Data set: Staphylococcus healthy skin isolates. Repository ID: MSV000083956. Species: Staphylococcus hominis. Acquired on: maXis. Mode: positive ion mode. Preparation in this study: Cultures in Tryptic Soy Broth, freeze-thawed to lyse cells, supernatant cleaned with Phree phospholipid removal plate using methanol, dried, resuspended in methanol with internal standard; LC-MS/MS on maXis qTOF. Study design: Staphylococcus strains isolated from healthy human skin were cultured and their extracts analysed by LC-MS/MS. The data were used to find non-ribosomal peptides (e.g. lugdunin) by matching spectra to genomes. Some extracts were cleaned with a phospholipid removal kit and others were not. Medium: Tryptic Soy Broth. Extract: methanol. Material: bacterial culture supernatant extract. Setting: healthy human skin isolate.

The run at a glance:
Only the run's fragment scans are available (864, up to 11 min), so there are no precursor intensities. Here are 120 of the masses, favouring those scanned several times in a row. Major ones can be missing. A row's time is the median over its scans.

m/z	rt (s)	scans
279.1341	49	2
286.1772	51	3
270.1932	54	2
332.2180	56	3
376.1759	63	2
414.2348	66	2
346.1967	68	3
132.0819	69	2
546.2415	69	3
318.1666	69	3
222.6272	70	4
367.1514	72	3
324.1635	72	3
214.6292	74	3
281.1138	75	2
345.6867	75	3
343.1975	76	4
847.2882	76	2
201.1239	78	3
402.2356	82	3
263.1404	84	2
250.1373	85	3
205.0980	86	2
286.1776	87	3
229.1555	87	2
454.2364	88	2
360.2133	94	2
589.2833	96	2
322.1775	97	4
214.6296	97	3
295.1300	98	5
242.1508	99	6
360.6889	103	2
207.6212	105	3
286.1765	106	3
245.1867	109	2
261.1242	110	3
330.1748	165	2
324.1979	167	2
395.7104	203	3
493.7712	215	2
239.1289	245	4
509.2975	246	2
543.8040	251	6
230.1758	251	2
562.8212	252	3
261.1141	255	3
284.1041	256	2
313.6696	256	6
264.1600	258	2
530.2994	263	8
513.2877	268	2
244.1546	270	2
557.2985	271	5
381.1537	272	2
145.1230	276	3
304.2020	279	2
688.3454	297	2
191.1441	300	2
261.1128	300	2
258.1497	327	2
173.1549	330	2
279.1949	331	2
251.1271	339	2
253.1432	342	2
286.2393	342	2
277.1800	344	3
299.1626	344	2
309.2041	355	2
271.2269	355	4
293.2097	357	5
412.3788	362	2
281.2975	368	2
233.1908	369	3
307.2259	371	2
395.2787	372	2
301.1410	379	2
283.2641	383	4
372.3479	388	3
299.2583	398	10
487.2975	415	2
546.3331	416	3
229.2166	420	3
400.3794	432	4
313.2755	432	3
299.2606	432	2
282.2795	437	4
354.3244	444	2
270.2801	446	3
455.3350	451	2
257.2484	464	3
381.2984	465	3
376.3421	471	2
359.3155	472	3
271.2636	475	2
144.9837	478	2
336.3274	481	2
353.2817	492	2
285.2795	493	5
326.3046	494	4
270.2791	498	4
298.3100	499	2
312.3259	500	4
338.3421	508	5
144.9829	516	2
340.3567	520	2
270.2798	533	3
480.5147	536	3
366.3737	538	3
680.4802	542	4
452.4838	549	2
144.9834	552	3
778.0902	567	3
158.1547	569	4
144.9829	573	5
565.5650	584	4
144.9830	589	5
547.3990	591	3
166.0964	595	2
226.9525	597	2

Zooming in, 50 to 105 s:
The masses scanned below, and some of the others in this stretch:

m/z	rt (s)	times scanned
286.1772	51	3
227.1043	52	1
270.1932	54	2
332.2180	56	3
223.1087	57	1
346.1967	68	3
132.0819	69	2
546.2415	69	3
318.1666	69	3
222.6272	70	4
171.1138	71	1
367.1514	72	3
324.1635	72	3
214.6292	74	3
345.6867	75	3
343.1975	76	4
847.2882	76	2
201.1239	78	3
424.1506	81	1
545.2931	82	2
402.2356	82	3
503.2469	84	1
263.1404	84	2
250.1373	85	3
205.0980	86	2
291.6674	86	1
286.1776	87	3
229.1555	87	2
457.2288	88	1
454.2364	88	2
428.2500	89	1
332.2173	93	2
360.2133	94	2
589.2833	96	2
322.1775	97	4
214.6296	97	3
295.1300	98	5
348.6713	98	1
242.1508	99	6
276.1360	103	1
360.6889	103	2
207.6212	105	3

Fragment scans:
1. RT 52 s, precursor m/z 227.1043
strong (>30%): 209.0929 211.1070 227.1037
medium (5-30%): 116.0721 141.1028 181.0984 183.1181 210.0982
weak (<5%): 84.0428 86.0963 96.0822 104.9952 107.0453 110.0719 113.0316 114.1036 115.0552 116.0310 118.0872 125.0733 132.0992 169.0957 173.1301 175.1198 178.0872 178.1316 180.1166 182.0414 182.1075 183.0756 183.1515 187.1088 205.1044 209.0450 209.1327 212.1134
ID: Best ion formula, uncertain: C10H15N2O4+.
Chance of each structure for C10H14N2O4 [M+H]+:
Cyclo(Pro-Glu), O=C(O)CCC1NC(=O)C2CCCN2C1=O (35%)
none of these (65%)
Fragment ions:
m/z 227.1037 C10H15N2O4+ (precursor)
m/z 209.0929 C10H13N2O3+ (loss of H2O)
m/z 181.0984 C9H13N2O2+ (loss of CH2O2)
m/z 141.1028 C7H13N2O+ (loss of C3H2O3)
m/z 116.0721 C5H10NO2+ (loss of C5H5NO2)

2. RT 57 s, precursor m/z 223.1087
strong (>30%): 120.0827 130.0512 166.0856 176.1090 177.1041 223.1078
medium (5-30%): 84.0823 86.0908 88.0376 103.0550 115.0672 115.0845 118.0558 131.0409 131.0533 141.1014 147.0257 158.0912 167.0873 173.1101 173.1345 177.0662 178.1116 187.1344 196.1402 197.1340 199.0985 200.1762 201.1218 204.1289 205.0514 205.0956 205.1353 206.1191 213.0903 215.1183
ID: Tentatively Glycyl-phenylalanine, NCC(=O)NC(Cc1ccccc1)C(=O)O or a related isomer (C11H14N2O3, [M+H]+). Much of the strong signal is not assigned to this ion.

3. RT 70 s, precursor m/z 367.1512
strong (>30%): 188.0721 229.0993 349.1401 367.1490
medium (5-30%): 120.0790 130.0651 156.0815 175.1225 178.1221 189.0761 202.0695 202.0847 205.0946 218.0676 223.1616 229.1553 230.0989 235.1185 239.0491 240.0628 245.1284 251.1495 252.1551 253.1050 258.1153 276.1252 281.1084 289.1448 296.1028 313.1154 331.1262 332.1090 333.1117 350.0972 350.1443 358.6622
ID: Likely formula C17H22N2O7 ([M+H]+, ion C17H23N2O7+).
Fragment ions:
m/z 367.1490 C17H23N2O7+ (precursor)
m/z 349.1401 C17H21N2O6+ (loss of H2O)
m/z 332.1090 C17H18NO6+ (loss of H2O + NH3)
m/z 331.1262 C17H19N2O5+ (loss of 2 H2O)
m/z 276.1252 C15H18NO4+ (loss of C2H5NO3)
m/z 245.1284 C14H17N2O2+ (loss of C3H6O5)
m/z 235.1185 C10H19O6+ (loss of C7H4N2O)
m/z 229.0993 C13H13N2O2+ (loss of C4H10O5)
m/z 202.0847 C12H12NO2+ (loss of C5H11NO5)
m/z 202.0695 C8H12NO5+ (loss of C9H11NO2)
m/z 188.0721 C11H10NO2+ (loss of C6H13NO5)
m/z 178.1221 C11H16NO+ (loss of C6H7NO6)
m/z 175.1225 C11H15N2+ (loss of C6H8O7)
m/z 156.0815 C11H10N+
m/z 130.0651 C9H8N+
m/z 120.0790 C8H10N+

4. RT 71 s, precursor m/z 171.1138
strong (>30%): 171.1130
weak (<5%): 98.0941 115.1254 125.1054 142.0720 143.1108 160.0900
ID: The ion is C8H15N2O2+. This scan alone may not settle the call.

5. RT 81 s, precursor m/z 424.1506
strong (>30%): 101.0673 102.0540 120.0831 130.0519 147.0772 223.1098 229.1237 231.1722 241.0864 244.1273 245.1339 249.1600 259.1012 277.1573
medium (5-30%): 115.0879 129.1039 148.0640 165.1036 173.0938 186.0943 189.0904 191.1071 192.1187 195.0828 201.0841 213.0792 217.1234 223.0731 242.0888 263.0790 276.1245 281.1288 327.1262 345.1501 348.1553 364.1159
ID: By mass alone: 129.1039 C6H13N2O+, 115.0879 C5H11N2O+, 102.0540 C4H8NO2+.

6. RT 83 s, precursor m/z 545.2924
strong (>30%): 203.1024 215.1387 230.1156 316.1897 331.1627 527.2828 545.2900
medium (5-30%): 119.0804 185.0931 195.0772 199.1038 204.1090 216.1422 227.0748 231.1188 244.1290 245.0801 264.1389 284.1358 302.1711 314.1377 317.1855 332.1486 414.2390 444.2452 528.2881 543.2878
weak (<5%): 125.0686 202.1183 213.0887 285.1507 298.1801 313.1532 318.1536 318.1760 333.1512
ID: Likely formula C23H40N6O9 ([M+H]+, ion C23H41N6O9+).
Chance of each structure for C23H40N6O9 [M+H]+:
CC(C)C(NC(=O)C1CCCN1C(=O)C(NC(=O)C(CCC(N)=O)NC(=O)C(N)C(C)O)C(C)O)C(=O)O (in silico) (11%)
CCC(C)C(N)C(=O)NC(C(=O)NC(C(=O)NC(CC(N)=O)C(=O)N1CCCC1C(=O)O)C(C)O)C(C)O (9%)
none of these (80%)
Fragment ions:
m/z 527.2828 C23H39N6O8+ (loss of H2O)
m/z 444.2452 C19H34N5O7+ (loss of C4H7NO2)
m/z 332.1486 C13H22N3O7+
m/z 331.1627 C13H23N4O6+
m/z 318.1760 C12H24N5O5+
m/z 317.1855 C18H25N2O3+
m/z 314.1377 C13H20N3O6+
m/z 313.1532 C13H21N4O5+
m/z 298.1801 C19H24NO2+
m/z 264.1389 C18H18NO+
m/z 244.1290 C10H18N3O4+
m/z 215.1387 C10H19N2O3+
m/z 204.1090 C6H14N5O3+
m/z 202.1183 C8H16N3O3+
m/z 199.1038 C4H15N4O5+
m/z 195.0772 C9H11N2O3+
m/z 185.0931 C8H13N2O3+
m/z 119.0804 C4H11N2O2+

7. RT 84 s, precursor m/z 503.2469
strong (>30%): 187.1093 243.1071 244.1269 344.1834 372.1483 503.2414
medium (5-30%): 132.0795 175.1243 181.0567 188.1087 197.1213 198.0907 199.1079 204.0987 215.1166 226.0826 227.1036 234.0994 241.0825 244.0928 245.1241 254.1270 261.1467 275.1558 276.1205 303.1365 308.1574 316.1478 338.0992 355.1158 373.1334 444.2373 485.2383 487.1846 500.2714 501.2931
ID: Tentative formulas, best first: C23H40N2O8P+ 0.23; C25H35N4O7+ 0.22.

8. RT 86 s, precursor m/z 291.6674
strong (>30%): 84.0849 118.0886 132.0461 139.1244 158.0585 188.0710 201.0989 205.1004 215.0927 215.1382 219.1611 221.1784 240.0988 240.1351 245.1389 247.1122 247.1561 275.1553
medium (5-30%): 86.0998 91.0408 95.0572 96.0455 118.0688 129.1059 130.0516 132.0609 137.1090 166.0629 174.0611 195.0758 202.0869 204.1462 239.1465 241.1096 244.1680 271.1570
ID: Not annotated.

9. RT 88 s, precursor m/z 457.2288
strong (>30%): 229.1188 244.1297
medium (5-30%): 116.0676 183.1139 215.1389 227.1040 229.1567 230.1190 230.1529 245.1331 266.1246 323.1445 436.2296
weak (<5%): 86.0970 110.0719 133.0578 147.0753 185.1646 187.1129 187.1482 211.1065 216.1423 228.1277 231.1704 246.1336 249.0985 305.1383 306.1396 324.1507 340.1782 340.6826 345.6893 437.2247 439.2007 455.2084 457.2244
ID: Likely formula C10H16N2O4 ([2M+H]+, ion C20H33N4O8+). Another ion of the same compound would help confirm this.
Fragment ions:
m/z 457.2244 C20H33N4O8+ (precursor)
m/z 323.1445 C12H23N2O8+ (loss of C8H10N2)
m/z 266.1246 C10H20NO7+ (loss of C10H13N3O)
m/z 244.1297 C10H18N3O4+
m/z 230.1529 C15H20NO+
m/z 230.1190 C14H16NO2+
m/z 229.1188 C10H17N2O4+
m/z 215.1389 C10H19N2O3+
m/z 183.1139 C9H15N2O2+

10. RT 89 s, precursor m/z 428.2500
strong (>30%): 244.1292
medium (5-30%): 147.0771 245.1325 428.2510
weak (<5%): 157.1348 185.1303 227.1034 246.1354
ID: Likely formula C19H33N5O6 ([M+H]+, ion C19H34N5O6+). Likely class: Polypeptides.
Chance of each structure for C19H33N5O6 [M+H]+:
CCC(C)C(NC(=O)C(C)N)C(=O)N1CCCC1C(=O)NC(CCC(N)=O)C(=O)O (in silico) (14%)
CC(C)CC(NC(=O)C(C)N)C(=O)N1CCCC1C(=O)NC(CCC(N)=O)C(=O)O (in silico) (9%)
none of these (77%)
Fragment ions:
m/z 428.2510 C19H34N5O6+ (precursor)
m/z 244.1292 C10H18N3O4+ (loss of C9H16N2O2)
m/z 227.1034 C10H15N2O4+
m/z 147.0771 C5H11N2O3+

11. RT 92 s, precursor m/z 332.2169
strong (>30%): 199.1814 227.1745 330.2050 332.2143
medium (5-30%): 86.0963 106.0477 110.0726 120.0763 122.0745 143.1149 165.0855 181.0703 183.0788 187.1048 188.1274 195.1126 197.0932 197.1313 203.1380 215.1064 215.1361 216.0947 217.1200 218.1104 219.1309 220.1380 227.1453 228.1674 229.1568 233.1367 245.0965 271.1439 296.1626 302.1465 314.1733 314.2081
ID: Best ion formula, uncertain: C15H30N3O5+.

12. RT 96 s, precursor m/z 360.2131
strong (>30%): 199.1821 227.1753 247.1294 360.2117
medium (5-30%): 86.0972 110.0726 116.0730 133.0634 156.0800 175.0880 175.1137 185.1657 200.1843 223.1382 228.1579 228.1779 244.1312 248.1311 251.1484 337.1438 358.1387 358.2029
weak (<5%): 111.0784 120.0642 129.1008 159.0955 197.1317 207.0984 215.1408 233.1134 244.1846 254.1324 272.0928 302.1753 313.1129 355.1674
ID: Likely formula C16H29N3O6 ([M+H]+, ion C16H30N3O6+).
Chance of each structure for C16H29N3O6 [M+H]+:
Leu-Leu-Asp, CC(C)CC(N)C(=O)NC(CC(C)C)C(=O)NC(CC(=O)O)C(=O)O (11%)
Ile-Ile-Asp, CCC(C)C(N)C(=O)NC(C(=O)NC(CC(=O)O)C(=O)O)C(C)CC (10%)
Leu-Ile-Asp, CCC(C)C(NC(=O)C(N)CC(C)C)C(=O)NC(CC(=O)O)C(=O)O (10%)
Ile-Leu-Asp, CCC(C)C(N)C(=O)NC(CC(C)C)C(=O)NC(CC(=O)O)C(=O)O (10%)
none of these (59%)
Fragment ions:
m/z 360.2117 C16H30N3O6+ (precursor)
m/z 254.1324 C8H20N3O6+ (loss of C8H10)
m/z 251.1484 C11H23O6+ (loss of C5H7N3)
m/z 247.1294 C10H19N2O5+ (loss of C6H11NO)
m/z 228.1579 C12H22NO3+ (loss of C4H8N2O3)
m/z 227.1753 C12H23N2O2+ (loss of C4H7NO4)
m/z 199.1821 C11H23N2O+ (loss of C5H7NO5)
m/z 197.1317 C15H17+
m/z 185.1657 C10H21N2O+ (loss of C6H9NO5)
m/z 175.0880 C10H11N2O+
m/z 156.0800 C11H10N+
m/z 129.1008 C6H13N2O+
m/z 120.0642 C4H10NO3+
m/z 86.0972 C5H12N+

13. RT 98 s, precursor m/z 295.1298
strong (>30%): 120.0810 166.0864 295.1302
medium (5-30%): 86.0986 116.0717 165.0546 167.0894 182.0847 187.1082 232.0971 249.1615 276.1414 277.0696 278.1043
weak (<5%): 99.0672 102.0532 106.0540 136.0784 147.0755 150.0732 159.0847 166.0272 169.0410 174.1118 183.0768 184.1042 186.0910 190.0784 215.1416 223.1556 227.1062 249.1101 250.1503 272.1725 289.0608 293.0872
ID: C14H18N2O5, seen as [M+H]+; assigned to Glutamylphenylalanine, NC(CCC(=O)NC(Cc1ccccc1)C(=O)O)C(=O)O.
Chance of each structure for C14H18N2O5 [M+H]+:
Glutamylphenylalanine, NC(CCC(=O)NC(Cc1ccccc1)C(=O)O)C(=O)O (100%)
none of these (0%)
Fragment ions:
m/z 295.1302 C14H19N2O5+ (precursor)
m/z 278.1043 C14H16NO5+ (loss of NH3)
m/z 232.0971 C13H14NO3+ (loss of CH5NO2)
m/z 187.1082 C8H15N2O3+ (loss of C6H4O2)
m/z 186.0910 C12H12NO+ (loss of C2H7NO4)
m/z 183.0768 C8H11N2O3+ (loss of C6H8O2)
m/z 174.1118 C8H16NO3+ (loss of C6H3NO2)
m/z 166.0864 C9H12NO2+ (loss of C5H7NO3)
m/z 165.0546 C9H9O3+ (loss of C5H10N2O2)
m/z 120.0810 C8H10N+ phenylalanine immonium
m/z 116.0717 C5H10NO2+ (loss of C9H9NO3)
m/z 102.0532 C4H8NO2+ (loss of C10H11NO3)

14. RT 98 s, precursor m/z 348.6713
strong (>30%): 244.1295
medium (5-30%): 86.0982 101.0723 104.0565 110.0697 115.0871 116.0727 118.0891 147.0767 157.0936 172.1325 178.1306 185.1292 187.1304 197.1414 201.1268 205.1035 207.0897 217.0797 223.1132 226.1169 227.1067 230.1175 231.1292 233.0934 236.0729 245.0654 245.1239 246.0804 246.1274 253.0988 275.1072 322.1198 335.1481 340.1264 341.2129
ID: By mass alone: 115.0871 C5H11N2O+, 101.0723 C4H9N2O+, 86.0982 C5H12N+.

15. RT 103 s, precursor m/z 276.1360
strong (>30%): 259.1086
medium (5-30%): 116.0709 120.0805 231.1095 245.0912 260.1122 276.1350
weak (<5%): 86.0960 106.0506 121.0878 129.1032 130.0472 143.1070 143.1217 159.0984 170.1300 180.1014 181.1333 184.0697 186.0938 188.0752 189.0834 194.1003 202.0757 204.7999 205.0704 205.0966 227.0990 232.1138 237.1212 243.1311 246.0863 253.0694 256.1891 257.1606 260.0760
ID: Tentatively Cyclo(S-Phe-S-Gln), NC(=O)CCC1NC(=O)C(Cc2ccccc2)NC1=O or a related isomer (C14H17N3O3, [M+H]+). Likely class: Carboxylic acids and derivatives.
Fragment ions:
m/z 276.1350 C14H18N3O3+ (precursor)
m/z 259.1086 C14H15N2O3+ (loss of NH3)
m/z 245.0912 C13H13N2O3+ (loss of CH5N)
m/z 120.0805 C8H10N+ (loss of C6H8N2O3)
m/z 116.0709 C5H10NO2+ (loss of C9H8N2O)
m/z 86.0960 C5H12N+ (loss of C9H6N2O3)

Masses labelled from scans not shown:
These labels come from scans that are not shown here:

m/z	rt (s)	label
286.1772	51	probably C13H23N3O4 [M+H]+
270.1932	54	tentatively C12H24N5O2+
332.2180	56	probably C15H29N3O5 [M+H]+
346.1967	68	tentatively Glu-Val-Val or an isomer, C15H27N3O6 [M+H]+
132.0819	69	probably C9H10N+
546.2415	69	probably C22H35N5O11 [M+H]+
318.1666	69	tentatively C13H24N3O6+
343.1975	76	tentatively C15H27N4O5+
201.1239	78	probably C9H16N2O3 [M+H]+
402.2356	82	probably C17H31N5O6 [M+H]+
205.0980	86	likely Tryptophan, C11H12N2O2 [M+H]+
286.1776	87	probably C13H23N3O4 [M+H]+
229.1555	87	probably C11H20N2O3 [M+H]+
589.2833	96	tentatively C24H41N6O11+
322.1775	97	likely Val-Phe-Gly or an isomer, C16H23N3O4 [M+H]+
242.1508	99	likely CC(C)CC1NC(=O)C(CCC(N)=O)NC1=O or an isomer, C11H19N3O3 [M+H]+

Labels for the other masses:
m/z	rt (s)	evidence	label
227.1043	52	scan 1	tentatively C10H15N2O4+
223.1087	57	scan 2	tentatively Glycyl-phenylalanine or an isomer, C11H14N2O3 [M+H]+ (the spectrum may be mixed)
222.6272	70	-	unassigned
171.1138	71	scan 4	probably C8H15N2O2+
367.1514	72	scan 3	probably C17H22N2O7 [M+H]+
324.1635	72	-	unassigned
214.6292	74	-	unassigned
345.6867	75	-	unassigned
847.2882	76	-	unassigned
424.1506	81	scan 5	unassigned
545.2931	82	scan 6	probably C23H40N6O9 [M+H]+
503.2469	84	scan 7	unassigned
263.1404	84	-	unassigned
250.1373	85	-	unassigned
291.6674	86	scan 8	unassigned
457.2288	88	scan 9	probably C10H16N2O4 [2M+H]+
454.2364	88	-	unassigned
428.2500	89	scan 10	probably C19H33N5O6 [M+H]+
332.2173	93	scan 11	tentatively C15H30N3O5+
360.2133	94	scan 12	probably C16H29N3O6 [M+H]+
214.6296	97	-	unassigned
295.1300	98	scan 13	Glutamylphenylalanine, C14H18N2O5 [M+H]+
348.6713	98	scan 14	unassigned
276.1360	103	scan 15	tentatively Cyclo(S-Phe-S-Gln) or an isomer, C14H17N3O3 [M+H]+
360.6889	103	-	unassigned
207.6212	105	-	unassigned